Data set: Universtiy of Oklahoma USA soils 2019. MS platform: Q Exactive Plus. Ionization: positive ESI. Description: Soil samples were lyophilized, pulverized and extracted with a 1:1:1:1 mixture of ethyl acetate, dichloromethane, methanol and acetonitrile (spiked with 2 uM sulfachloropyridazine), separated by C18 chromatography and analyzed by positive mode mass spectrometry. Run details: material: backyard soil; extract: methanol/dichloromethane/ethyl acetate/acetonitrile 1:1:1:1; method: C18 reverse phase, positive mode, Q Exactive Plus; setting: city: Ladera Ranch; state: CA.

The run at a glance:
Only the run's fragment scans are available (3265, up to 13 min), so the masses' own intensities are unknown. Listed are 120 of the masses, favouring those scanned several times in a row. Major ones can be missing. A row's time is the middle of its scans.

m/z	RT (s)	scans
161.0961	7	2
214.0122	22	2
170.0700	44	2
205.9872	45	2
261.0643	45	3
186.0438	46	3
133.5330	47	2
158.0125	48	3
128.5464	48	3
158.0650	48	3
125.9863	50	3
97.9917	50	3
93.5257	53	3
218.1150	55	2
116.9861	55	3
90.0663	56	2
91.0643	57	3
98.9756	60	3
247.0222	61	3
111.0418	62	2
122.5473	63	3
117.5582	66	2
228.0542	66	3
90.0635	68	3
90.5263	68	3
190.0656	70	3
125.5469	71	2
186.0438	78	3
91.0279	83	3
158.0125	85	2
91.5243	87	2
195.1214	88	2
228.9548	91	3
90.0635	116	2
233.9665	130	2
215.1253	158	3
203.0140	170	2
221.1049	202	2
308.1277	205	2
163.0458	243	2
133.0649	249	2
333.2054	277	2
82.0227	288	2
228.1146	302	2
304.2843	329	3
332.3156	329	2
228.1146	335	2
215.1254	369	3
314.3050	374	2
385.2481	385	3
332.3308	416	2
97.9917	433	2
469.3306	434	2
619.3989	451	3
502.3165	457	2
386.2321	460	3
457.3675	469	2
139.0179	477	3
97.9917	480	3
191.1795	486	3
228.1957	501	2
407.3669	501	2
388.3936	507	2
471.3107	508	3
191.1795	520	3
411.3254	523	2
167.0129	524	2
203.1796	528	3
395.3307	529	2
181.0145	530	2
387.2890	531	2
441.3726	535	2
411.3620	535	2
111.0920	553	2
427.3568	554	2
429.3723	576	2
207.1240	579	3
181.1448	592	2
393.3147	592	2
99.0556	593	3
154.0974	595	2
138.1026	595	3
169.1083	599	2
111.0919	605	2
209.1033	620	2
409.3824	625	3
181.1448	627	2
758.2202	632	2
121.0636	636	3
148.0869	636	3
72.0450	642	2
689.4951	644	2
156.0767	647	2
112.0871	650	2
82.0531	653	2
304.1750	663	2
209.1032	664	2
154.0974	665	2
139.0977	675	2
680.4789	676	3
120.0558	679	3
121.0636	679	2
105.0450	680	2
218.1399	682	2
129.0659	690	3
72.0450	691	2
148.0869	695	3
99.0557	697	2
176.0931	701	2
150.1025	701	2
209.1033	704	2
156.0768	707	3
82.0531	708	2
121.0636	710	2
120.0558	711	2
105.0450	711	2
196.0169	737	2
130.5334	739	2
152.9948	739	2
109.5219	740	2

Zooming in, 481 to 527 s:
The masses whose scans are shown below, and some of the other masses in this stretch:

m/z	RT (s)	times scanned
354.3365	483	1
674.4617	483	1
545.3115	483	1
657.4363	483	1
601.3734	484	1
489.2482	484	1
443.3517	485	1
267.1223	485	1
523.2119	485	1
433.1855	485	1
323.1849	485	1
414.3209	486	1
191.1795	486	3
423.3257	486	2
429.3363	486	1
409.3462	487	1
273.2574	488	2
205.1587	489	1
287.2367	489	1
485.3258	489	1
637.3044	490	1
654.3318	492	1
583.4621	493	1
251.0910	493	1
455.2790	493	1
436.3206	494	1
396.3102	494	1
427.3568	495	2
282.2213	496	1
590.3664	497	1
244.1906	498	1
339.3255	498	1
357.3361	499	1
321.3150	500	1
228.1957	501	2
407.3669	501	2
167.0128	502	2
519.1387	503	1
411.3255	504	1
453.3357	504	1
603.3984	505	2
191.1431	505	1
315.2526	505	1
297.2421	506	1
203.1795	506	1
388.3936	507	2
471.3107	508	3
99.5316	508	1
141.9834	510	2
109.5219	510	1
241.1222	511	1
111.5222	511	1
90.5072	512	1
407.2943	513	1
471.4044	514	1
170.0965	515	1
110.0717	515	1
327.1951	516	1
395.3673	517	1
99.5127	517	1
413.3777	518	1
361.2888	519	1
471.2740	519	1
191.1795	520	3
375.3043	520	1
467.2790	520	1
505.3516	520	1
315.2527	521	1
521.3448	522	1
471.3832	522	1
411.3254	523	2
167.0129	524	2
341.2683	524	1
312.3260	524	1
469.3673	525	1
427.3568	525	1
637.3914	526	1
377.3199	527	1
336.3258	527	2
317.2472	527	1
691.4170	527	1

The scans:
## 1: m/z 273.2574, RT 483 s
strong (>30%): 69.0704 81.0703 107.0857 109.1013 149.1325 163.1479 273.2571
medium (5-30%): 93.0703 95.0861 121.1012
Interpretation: The ion is C20H33+.
Peak assignments: m/z 69.0704 C5H9+; m/z 81.0703 C6H9+ (loss of C14H24); m/z 93.0703 C7H9+ (loss of C13H24); m/z 95.0861 C7H11+ (loss of C13H22); m/z 107.0857 C8H11+ (loss of C12H22); m/z 109.1013 C8H13+ (loss of C12H20); m/z 121.1012 C9H13+ (loss of C11H20); m/z 149.1325 C11H17+ (loss of C9H16); m/z 163.1479 C12H19+ (loss of C8H14); m/z 273.2571 C20H33+ precursor

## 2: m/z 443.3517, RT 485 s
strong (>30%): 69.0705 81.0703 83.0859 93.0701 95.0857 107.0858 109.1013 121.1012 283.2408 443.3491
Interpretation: Level 3: related to the [M+H]+ ion of ergocalciferol, C=C1CCC(O)CC1=CC=C1CCCC2(C)C1CCC2C(C)C=CC(C)C(C)C, with +CH2O2 (+46.0055 Da). Formula C29H46O3, [M+H]+. The scaffold is a hypothesis.
Peak assignments: m/z 69.0705 C5H9+; m/z 81.0703 C6H9+; m/z 83.0859 C6H11+; m/z 93.0701 C7H9+; m/z 95.0857 C7H11+; m/z 107.0858 C8H11+; m/z 109.1013 C8H13+; m/z 121.1012 C9H13+; m/z 443.3491 C29H47O3+ precursor

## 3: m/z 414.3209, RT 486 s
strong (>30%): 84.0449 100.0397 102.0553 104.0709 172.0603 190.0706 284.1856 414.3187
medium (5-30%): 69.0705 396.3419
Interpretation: Small ions: 104.0709 C4H10NO2+, 102.0553 C4H8NO2+, 100.0397 C4H6NO2+, 84.0449 C4H6NO+, 69.0705 C5H9+. Commonly read as 84.0449 (glutamate or glutamine fragment), though other structures fit. No formula scored well. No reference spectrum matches.

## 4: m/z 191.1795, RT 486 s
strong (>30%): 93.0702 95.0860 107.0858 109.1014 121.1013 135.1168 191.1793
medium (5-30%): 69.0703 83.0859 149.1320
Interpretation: The ion is C14H23+.
Peak assignments: m/z 69.0703 C5H9+ (loss of C9H14); m/z 83.0859 C6H11+ (loss of C8H12); m/z 93.0702 C7H9+ (loss of C7H14); m/z 95.0860 C7H11+ (loss of C7H12); m/z 107.0858 C8H11+ (loss of C6H12); m/z 109.1014 C8H13+ (loss of C6H10); m/z 121.1013 C9H13+ (loss of C5H10); m/z 135.1168 C10H15+ (loss of C4H8); m/z 149.1320 C11H17+ (loss of C3H6); m/z 191.1793 C14H23+ precursor

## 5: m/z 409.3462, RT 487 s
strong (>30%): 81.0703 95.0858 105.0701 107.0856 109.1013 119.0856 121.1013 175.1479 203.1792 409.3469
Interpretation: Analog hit: Dipterocarpol | CC(C)=CCCC(C)(O)C1CCC2(C)C1CCC1C3(C)CCC(=O)C(C)(C)C3CCC12C | [M+H-H2O]+ | delta -16.0313 | -CH4. That gives C29H45O+. The link is tentative.
Peak assignments: m/z 81.0703 C6H9+; m/z 95.0858 C7H11+; m/z 105.0701 C8H9+; m/z 107.0856 C8H11+; m/z 109.1013 C8H13+; m/z 119.0856 C9H11+; m/z 121.1013 C9H13+; m/z 175.1479 C13H19+; m/z 203.1792 C15H23+; m/z 409.3469 C29H45O+ precursor

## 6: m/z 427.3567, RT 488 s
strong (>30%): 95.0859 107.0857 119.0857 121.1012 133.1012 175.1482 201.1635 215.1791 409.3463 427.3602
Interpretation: Level 3: related to the [M+H]+ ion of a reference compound, CC(=CCCC(C)C1CCC2(C)C3=CCC4C(C)(C)C(=O)CCC4(C)C3CCC12C)C(=O)O, with -CO (-27.9949 Da). So [M+H]+ of C29H46O2. Treat the relationship as a lead only.
Peak assignments: m/z 95.0859 C7H11+; m/z 107.0857 C8H11+; m/z 119.0857 C9H11+; m/z 121.1012 C9H13+; m/z 133.1012 C10H13+; m/z 175.1482 C13H19+; m/z 201.1635 C15H21+; m/z 215.1791 C16H23+; m/z 409.3463 C29H45O+ (loss of H2O); m/z 427.3602 C29H47O2+ precursor

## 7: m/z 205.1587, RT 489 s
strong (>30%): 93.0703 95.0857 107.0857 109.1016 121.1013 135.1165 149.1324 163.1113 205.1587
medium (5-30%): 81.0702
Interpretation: The ion is C14H21O+.
Peak assignments: m/z 81.0702 C6H9+ (loss of C8H12O); m/z 93.0703 C7H9+ (loss of C7H12O); m/z 95.0857 C7H11+ (loss of C7H10O); m/z 107.0857 C8H11+ (loss of C6H10O); m/z 109.1016 C8H13+ (loss of C6H8O); m/z 121.1013 C9H13+ (loss of C5H8O); m/z 135.1165 C10H15+ (loss of C4H6O); m/z 149.1324 C11H17+ (loss of C3H4O); m/z 163.1113 C11H15O+ (loss of C3H6); m/z 205.1587 C14H21O+ precursor

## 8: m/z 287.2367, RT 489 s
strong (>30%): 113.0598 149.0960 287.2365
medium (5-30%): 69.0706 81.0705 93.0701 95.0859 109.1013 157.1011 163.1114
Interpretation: The ion is C20H31O+.
Chance of each structure for C20H30O [M+H]+: 11-oxomiltiradiene, CC(C)C1=CC(=O)C2=C(CCC3C(C)(C)CCCC23C)C1 (24%); CC12CCC3(C1)C(=CC2=O)CCC1C(C)(C)CCCC13C (5%); CC(C)C1=CCC2C(=C1)C(=O)CC1C(C)(C)CCCC21C (4%); none of these (67%)
Peak assignments: m/z 69.0706 C5H9+; m/z 81.0705 C6H9+; m/z 93.0701 C7H9+ (loss of C13H22O); m/z 95.0859 C7H11+ (loss of C13H20O); m/z 109.1013 C8H13+ (loss of C12H18O); m/z 149.0960 C10H13O+ (loss of C10H18); m/z 157.1011 C12H13+ (loss of C8H18O); m/z 163.1114 C11H15O+ (loss of C9H16); m/z 287.2365 C20H31O+ precursor

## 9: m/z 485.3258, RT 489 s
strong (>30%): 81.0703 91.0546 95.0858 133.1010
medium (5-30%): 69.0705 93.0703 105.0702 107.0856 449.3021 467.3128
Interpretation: The ion is C30H45O5+.
Peak assignments: m/z 69.0705 C5H9+; m/z 81.0703 C6H9+; m/z 91.0546 C7H7+; m/z 93.0703 C7H9+; m/z 95.0858 C7H11+; m/z 105.0702 C8H9+; m/z 107.0856 C8H11+; m/z 133.1010 C10H13+

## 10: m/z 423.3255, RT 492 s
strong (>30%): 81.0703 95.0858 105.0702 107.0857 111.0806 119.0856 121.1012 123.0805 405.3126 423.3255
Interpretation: The ion is C29H43O2+. Likely class: Prenol lipids.
Peak assignments: m/z 81.0703 C6H9+; m/z 95.0858 C7H11+; m/z 105.0702 C8H9+; m/z 107.0857 C8H11+; m/z 111.0806 C7H11O+; m/z 119.0856 C9H11+; m/z 121.1012 C9H13+; m/z 123.0805 C8H11O+; m/z 423.3255 C29H43O2+ precursor

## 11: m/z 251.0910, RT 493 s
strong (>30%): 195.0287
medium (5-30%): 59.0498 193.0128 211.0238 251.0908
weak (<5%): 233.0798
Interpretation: Ion formula probably C13H15O5+.
Peak assignments: m/z 59.0498 C3H7O+ (loss of C10H8O4); m/z 193.0128 C9H5O5+ (loss of C4H10); m/z 195.0287 C9H7O5+ (loss of C4H8); m/z 251.0908 C13H15O5+ precursor

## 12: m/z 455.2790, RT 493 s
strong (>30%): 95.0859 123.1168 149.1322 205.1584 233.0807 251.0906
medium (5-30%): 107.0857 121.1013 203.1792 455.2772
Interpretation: The ion is C28H39O5+.
Chance of each structure for C28H38O5 [M+H]+: CC1=CC2C(CCC3(C)Oc4c(c(O)c(C=O)c(O)c4C(=O)CC(C)C)CC3CC1)C2(C)C (7%); Euglobal IVa, CC1=CCCC2(C)Oc3c(C=O)c(O)c(C=O)c(O)c3C(CC(C)C)C2C2C(CC1)C2(C)C (6%); Macrocarpal C, C=C1CCC2C(C3C1CCC3(C)C(CC(C)C)c1c(O)c(C=O)c(O)c(C=O)c1O)C2(C)C (5%); C=C(C)C1C=C2C(C)CCC(Cc3c(O)c(C=O)c(O)c(C(=O)CC(C)C)c3O)C2(C)CC1 (4%); none of these (78%)
Peak assignments: m/z 95.0859 C7H11+; m/z 107.0857 C8H11+; m/z 121.1013 C9H13+; m/z 123.1168 C9H15+; m/z 149.1322 C11H17+; m/z 203.1792 C15H23+; m/z 205.1584 C14H21O+; m/z 233.0807 C13H13O4+; m/z 251.0906 C13H15O5+; m/z 455.2772 C28H39O5+ precursor

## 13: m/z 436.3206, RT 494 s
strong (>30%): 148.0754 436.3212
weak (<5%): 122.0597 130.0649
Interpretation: Ion formula probably C29H42NO2+.
Chance of each structure for C29H41NO2 [M+H]+: COC1CC2C3CCC(C(C)C=Cc4ncccc4O)C3(C)CCC2C2(C)CCC3CC312 (11%); none of these (89%)
Peak assignments: m/z 130.0649 C9H8N+; m/z 148.0754 C9H10NO+; m/z 436.3212 C29H42NO2+ precursor

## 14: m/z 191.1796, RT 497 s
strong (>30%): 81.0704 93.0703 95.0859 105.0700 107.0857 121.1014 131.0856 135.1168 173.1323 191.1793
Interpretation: The ion is C14H23+.
Peak assignments: m/z 81.0704 C6H9+ (loss of C8H14); m/z 93.0703 C7H9+ (loss of C7H14); m/z 95.0859 C7H11+ (loss of C7H12); m/z 105.0700 C8H9+ (loss of C6H14); m/z 107.0857 C8H11+ (loss of C6H12); m/z 121.1014 C9H13+ (loss of C5H10); m/z 135.1168 C10H15+ (loss of C4H8); m/z 191.1793 C14H23+ precursor

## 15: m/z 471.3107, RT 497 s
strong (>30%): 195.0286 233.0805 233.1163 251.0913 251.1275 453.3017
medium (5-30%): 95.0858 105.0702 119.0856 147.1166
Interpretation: The ion is C29H43O5+.
Peak assignments: m/z 95.0858 C7H11+; m/z 105.0702 C8H9+; m/z 119.0856 C9H11+; m/z 147.1166 C11H15+; m/z 195.0286 C9H7O5+; m/z 233.0805 C13H13O4+; m/z 251.0913 C13H15O5+; m/z 251.1275 C14H19O4+; m/z 453.3017 C29H41O4+ (loss of H2O)

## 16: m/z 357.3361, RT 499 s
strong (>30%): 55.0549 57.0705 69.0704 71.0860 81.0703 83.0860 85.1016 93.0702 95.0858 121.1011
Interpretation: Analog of FA 22:1; mass difference +18.0106, +H2O. That gives C22H45O3+. Suggests water added: a hydrated form, or a less dehydrated ion of the same compound. The scaffold is a hypothesis.
Peak assignments: m/z 55.0549 C4H7+; m/z 57.0705 C4H9+; m/z 69.0704 C5H9+; m/z 71.0860 C5H11+; m/z 81.0703 C6H9+; m/z 83.0860 C6H11+; m/z 85.1016 C6H13+; m/z 93.0702 C7H9+; m/z 95.0858 C7H11+; m/z 121.1011 C9H13+

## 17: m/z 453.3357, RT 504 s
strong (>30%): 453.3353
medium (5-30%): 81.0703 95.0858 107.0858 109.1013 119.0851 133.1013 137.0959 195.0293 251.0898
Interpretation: The ion is C30H45O3+.
Peak assignments: m/z 81.0703 C6H9+; m/z 95.0858 C7H11+; m/z 107.0858 C8H11+; m/z 109.1013 C8H13+; m/z 119.0851 C9H11+; m/z 133.1013 C10H13+; m/z 137.0959 C9H13O+; m/z 453.3353 C30H45O3+ precursor

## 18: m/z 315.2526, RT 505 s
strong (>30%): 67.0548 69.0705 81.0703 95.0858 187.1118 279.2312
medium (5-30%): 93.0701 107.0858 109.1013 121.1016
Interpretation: Ion C18H35O4+, likely [M+H]+ of C18H34O4; structure open. Likely class: Fatty Acyls.
Peak assignments: m/z 67.0548 C5H7+; m/z 69.0705 C5H9+; m/z 81.0703 C6H9+; m/z 93.0701 C7H9+; m/z 95.0858 C7H11+; m/z 107.0858 C8H11+; m/z 109.1013 C8H13+; m/z 121.1016 C9H13+; m/z 279.2312 C18H31O2+ (loss of 2 H2O)

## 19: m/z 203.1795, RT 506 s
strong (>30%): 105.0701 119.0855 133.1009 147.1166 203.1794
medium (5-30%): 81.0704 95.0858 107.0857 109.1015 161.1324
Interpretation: The ion is C15H23+.
Peak assignments: m/z 81.0704 C6H9+ (loss of C9H14); m/z 95.0858 C7H11+ (loss of C8H12); m/z 105.0701 C8H9+ (loss of C7H14); m/z 107.0857 C8H11+ (loss of C7H12); m/z 109.1015 C8H13+ (loss of C7H10); m/z 119.0855 C9H11+ (loss of C6H12); m/z 133.1009 C10H13+ (loss of C5H10); m/z 147.1166 C11H15+ (loss of C4H8); m/z 161.1324 C12H17+ (loss of C3H6); m/z 203.1794 C15H23+ precursor

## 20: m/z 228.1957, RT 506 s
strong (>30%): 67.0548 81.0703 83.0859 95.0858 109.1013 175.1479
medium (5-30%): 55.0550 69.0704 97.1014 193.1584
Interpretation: The ion is C13H26NO2+.
Peak assignments: m/z 55.0550 C4H7+ (loss of C9H19NO2); m/z 67.0548 C5H7+ (loss of C8H19NO2); m/z 69.0704 C5H9+ (loss of C8H17NO2); m/z 81.0703 C6H9+ (loss of C7H17NO2); m/z 83.0859 C6H11+ (loss of C7H15NO2); m/z 95.0858 C7H11+ (loss of C6H15NO2); m/z 97.1014 C7H13+ (loss of C6H13NO2); m/z 109.1013 C8H13+ (loss of C5H13NO2); m/z 175.1479 C13H19+ (loss of 2 H2O + NH3); m/z 193.1584 C13H21O+ (loss of H2O + NH3)

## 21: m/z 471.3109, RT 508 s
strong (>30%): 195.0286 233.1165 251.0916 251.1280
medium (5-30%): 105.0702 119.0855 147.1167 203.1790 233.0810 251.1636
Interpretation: The ion is C29H43O5+.
Peak assignments: m/z 105.0702 C8H9+; m/z 119.0855 C9H11+; m/z 147.1167 C11H15+; m/z 195.0286 C9H7O5+; m/z 203.1790 C15H23+; m/z 233.0810 C13H13O4+; m/z 233.1165 C14H17O3+; m/z 251.0916 C13H15O5+; m/z 251.1280 C14H19O4+; m/z 251.1636 C15H23O3+

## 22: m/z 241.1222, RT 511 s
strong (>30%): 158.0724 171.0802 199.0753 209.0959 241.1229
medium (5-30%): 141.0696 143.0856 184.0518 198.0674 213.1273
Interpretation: The ion is C16H17O2+.
Peak assignments: m/z 141.0696 C11H9+ (loss of C5H8O2); m/z 143.0856 C11H11+ (loss of C5H6O2); m/z 158.0724 C11H10O+•; m/z 171.0802 C12H11O+ (loss of C4H6O); m/z 184.0518 C12H8O2+•; m/z 198.0674 C13H10O2+•; m/z 199.0753 C13H11O2+ (loss of C3H6); m/z 209.0959 C15H13O+ (loss of CH4O); m/z 213.1273 C15H17O+ (loss of CO); m/z 241.1229 C16H17O2+ precursor

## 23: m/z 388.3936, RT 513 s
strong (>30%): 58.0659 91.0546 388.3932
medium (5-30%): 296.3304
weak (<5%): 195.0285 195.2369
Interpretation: The ion is C27H50N+.
Peak assignments: m/z 58.0659 C3H8N+; m/z 91.0546 C7H7+; m/z 296.3304 C20H42N+ (loss of C7H8); m/z 388.3932 C27H50N+ precursor

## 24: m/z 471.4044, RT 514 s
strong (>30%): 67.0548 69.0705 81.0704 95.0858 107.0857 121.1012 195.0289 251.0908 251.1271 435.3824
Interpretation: Small ions: 121.1012 C9H13+, 107.0857 C8H11+, 95.0858 C7H11+, 81.0704 C6H9+, 69.0705 C5H9+, 67.0548 C5H7+. No formula scored well. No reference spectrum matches.

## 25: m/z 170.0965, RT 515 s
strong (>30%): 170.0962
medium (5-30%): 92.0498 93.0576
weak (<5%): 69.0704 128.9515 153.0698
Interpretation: The ion is C12H12N+. Likely class: Benzene and substituted derivatives.
Peak assignments: m/z 92.0498 C6H6N+ (loss of C6H6); m/z 93.0576 C6H7N+•; m/z 153.0698 C12H9+ (loss of NH3); m/z 170.0962 C12H12N+ precursor

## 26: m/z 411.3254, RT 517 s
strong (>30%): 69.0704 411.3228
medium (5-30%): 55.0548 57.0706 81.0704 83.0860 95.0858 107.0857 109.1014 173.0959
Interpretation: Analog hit: ergocalciferol | C=C1CCC(O)CC1=CC=C1CCCC2(C)C1CCC2C(C)C=CC(C)C(C)C | [M+H]+ | delta +13.9793 | +O -H2. Ion C28H43O2+, neutral C28H42O2. Suggests CH2 oxidized to a carbonyl. The scaffold is a hypothesis.
Peak assignments: m/z 55.0548 C4H7+; m/z 57.0706 C4H9+; m/z 69.0704 C5H9+; m/z 81.0704 C6H9+; m/z 83.0860 C6H11+; m/z 95.0858 C7H11+; m/z 107.0857 C8H11+; m/z 109.1014 C8H13+; m/z 173.0959 C12H13O+; m/z 411.3228 C28H43O2+ precursor

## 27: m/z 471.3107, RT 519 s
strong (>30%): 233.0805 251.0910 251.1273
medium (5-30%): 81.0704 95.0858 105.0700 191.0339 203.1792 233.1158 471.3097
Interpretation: The ion is C29H43O5+.
Peak assignments: m/z 81.0704 C6H9+; m/z 95.0858 C7H11+; m/z 105.0700 C8H9+; m/z 191.0339 C10H7O4+; m/z 203.1792 C15H23+; m/z 233.0805 C13H13O4+; m/z 251.0910 C13H15O5+; m/z 251.1273 C14H19O4+; m/z 471.3097 C29H43O5+ precursor

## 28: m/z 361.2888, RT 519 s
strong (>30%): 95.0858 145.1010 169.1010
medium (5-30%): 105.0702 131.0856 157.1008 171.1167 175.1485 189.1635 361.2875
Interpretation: Ion formula probably C27H37+.
Peak assignments: m/z 95.0858 C7H11+; m/z 105.0702 C8H9+; m/z 131.0856 C10H11+; m/z 145.1010 C11H13+; m/z 157.1008 C12H13+; m/z 169.1010 C13H13+ (loss of C14H24); m/z 171.1167 C13H15+ (loss of C14H22); m/z 175.1485 C13H19+ (loss of C14H18); m/z 189.1635 C14H21+ (loss of C13H16); m/z 361.2875 C27H37+ precursor

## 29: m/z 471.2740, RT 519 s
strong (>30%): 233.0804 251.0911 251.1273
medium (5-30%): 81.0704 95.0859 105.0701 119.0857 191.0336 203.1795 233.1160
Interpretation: The ion is C28H39O6+.
Peak assignments: m/z 81.0704 C6H9+; m/z 95.0859 C7H11+; m/z 105.0701 C8H9+; m/z 119.0857 C9H11+; m/z 191.0336 C10H7O4+; m/z 203.1795 C15H23+; m/z 233.0804 C13H13O4+; m/z 251.0911 C13H15O5+; m/z 251.1273 C14H19O4+

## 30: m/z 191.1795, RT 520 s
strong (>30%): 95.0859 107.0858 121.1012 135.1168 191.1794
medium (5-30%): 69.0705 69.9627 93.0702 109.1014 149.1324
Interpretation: The ion is C14H23+.
Peak assignments: m/z 69.0705 C5H9+ (loss of C9H14); m/z 93.0702 C7H9+ (loss of C7H14); m/z 95.0859 C7H11+ (loss of C7H12); m/z 107.0858 C8H11+ (loss of C6H12); m/z 109.1014 C8H13+ (loss of C6H10); m/z 121.1012 C9H13+ (loss of C5H10); m/z 135.1168 C10H15+ (loss of C4H8); m/z 149.1324 C11H17+ (loss of C3H6); m/z 191.1794 C14H23+ precursor

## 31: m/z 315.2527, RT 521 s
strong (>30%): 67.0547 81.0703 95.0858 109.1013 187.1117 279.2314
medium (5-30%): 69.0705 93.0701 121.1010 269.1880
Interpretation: Ion C18H35O4+, likely [M+H]+ of C18H34O4; structure open. Likely class: Fatty Acyls.
Peak assignments: m/z 67.0547 C5H7+; m/z 69.0705 C5H9+; m/z 81.0703 C6H9+; m/z 93.0701 C7H9+; m/z 95.0858 C7H11+; m/z 109.1013 C8H13+; m/z 121.1010 C9H13+; m/z 279.2314 C18H31O2+ (loss of 2 H2O)

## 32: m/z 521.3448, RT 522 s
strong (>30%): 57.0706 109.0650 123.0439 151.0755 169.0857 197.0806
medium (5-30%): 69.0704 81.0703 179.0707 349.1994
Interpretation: Small ions: 109.0650 C7H9O+, 81.0703 C6H9+, 69.0704 C5H9+, 57.0706 C4H9+. Candidate ion formulas, none certain: C28H50NaO7+, score 0.28. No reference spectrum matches.

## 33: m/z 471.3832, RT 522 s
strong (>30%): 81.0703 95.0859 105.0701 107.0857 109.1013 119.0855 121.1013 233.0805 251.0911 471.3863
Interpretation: Ion C31H51O3+, likely [M+H]+ of C31H50O3; structure open.
Peak assignments: m/z 81.0703 C6H9+; m/z 95.0859 C7H11+; m/z 105.0701 C8H9+; m/z 107.0857 C8H11+; m/z 109.1013 C8H13+; m/z 119.0855 C9H11+; m/z 121.1013 C9H13+; m/z 471.3863 C31H51O3+ precursor

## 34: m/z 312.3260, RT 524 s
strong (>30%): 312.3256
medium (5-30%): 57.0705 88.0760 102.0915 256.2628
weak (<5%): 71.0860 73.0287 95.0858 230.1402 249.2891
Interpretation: Tentatively N-(4-methylpentyl)tetradecanamide, CCCCCCCCCCCCCC(=O)NCCCC(C)C or a related isomer (C20H41NO, [M+H]+). Likely class: Fatty Acyls.
Peak assignments: m/z 57.0705 C4H9+; m/z 71.0860 C5H11+; m/z 88.0760 C4H10NO+; m/z 95.0858 C7H11+; m/z 102.0915 C5H12NO+; m/z 256.2628 C16H34NO+ (loss of C4H8); m/z 312.3256 C20H42NO+ precursor

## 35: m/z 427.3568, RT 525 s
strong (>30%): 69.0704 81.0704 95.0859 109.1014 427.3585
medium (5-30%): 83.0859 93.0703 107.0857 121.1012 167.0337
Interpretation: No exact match. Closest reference: Dipterocarpol, CC(C)=CCCC(C)(O)C1CCC2(C)C1CCC1C3(C)CCC(=O)C(C)(C)C3CCC12C ([M+H-H2O]+ 425.3778), shifted by +1.9793 (+O -CH2). Ion formula C29H47O2+. The link is tentative.
Peak assignments: m/z 69.0704 C5H9+; m/z 81.0704 C6H9+; m/z 83.0859 C6H11+; m/z 93.0703 C7H9+; m/z 95.0859 C7H11+; m/z 107.0857 C8H11+; m/z 109.1014 C8H13+; m/z 121.1012 C9H13+; m/z 427.3585 C29H47O2+ precursor

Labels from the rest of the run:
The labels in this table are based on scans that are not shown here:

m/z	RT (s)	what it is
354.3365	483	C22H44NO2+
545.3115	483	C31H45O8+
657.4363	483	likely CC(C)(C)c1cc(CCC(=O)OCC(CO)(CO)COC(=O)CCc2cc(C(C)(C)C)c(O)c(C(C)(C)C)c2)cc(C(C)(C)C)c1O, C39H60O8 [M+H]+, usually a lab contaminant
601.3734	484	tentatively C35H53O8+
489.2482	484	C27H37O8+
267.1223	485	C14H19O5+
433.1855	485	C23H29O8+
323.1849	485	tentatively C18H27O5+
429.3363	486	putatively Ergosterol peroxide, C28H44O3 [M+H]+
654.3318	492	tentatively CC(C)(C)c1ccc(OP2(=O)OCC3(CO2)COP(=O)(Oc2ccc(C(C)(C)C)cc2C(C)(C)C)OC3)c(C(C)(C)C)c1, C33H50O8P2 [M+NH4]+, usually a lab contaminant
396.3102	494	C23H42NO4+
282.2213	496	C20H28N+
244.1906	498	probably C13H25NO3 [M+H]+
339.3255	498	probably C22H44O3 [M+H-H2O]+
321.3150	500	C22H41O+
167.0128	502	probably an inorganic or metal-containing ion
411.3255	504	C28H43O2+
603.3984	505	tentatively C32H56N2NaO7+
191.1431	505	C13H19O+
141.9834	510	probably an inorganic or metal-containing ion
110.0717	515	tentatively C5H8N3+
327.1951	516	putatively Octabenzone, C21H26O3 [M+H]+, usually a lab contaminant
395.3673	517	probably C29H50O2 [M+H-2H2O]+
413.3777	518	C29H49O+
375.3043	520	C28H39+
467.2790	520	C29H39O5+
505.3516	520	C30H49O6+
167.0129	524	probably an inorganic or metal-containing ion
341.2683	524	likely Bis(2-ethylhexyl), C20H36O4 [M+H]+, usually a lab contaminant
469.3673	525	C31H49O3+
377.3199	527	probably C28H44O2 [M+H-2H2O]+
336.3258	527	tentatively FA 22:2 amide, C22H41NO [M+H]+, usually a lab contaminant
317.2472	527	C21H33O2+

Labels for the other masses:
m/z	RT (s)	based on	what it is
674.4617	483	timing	probably [M+NH4]+ of the molecule that gives 657.4363 (C39H60O8), usually a lab contaminant
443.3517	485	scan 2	probably C29H46O3 [M+H]+
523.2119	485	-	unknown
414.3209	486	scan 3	unknown
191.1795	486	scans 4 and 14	C14H23+
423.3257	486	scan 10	C29H43O2+
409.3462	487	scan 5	C29H45O+
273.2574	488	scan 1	C20H33+
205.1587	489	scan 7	C14H21O+
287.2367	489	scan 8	C20H31O+
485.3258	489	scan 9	C30H45O5+
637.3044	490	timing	probably [M+H]+ of the molecule that gives 654.3318 (C33H50O8P2), usually a lab contaminant
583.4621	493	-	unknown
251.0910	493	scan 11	tentatively C13H15O5+
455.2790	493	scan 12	C28H39O5+
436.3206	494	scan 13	tentatively C29H42NO2+
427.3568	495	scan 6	probably C29H46O2 [M+H]+
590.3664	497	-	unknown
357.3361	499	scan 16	C22H45O3+
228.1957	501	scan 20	C13H26NO2+
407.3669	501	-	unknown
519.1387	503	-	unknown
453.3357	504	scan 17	C30H45O3+
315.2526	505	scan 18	probably C18H34O4 [M+H]+
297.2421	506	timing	probably [M+H-H2O]+ of the molecule that gives 315.2526 (C18H34O4)
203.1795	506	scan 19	C15H23+
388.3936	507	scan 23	C27H50N+
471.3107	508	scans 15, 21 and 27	C29H43O5+
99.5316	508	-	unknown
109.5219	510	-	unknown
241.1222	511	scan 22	C16H17O2+
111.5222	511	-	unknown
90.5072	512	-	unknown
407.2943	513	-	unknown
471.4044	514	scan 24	unknown
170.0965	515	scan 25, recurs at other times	C12H12N+ (perhaps background, or a peak's tail)
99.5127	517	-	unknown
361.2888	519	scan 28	tentatively C27H37+
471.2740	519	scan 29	C28H39O6+
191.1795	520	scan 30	C14H23+
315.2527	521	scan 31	probably C18H34O4 [M+H]+
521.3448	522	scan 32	unknown
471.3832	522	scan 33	probably C31H50O3 [M+H]+
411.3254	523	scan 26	probably C28H42O2 [M+H]+
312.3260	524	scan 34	tentatively N-(4-methylpentyl)tetradecanamide or an isomer, C20H41NO [M+H]+
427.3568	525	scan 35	C29H47O2+
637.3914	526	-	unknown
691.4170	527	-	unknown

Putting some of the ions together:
- At 483 s, 2 masses probably come from one molecule, likely CC(C)(C)c1cc(CCC(=O)OCC(CO)(CO)COC(=O)CCc2cc(C(C)(C)C)c(O)c(C(C)(C)C)c2)cc(C(C)(C)C)c1O (C39H60O8), usually a lab contaminant: 657.4363 [M+H]+ and 674.4617 [M+NH4]+.
- At 492 s, 2 masses probably come from one molecule, tentatively CC(C)(C)c1ccc(OP2(=O)OCC3(CO2)COP(=O)(Oc2ccc(C(C)(C)C)cc2C(C)(C)C)OC3)c(C(C)(C)C)c1 (C33H50O8P2), usually a lab contaminant: 654.3318 [M+NH4]+ and 637.3044 [M+H]+.
- At 505 s, 2 masses probably come from one molecule, C18H34O4: 315.2526 [M+H]+ and 297.2421 [M+H-H2O]+.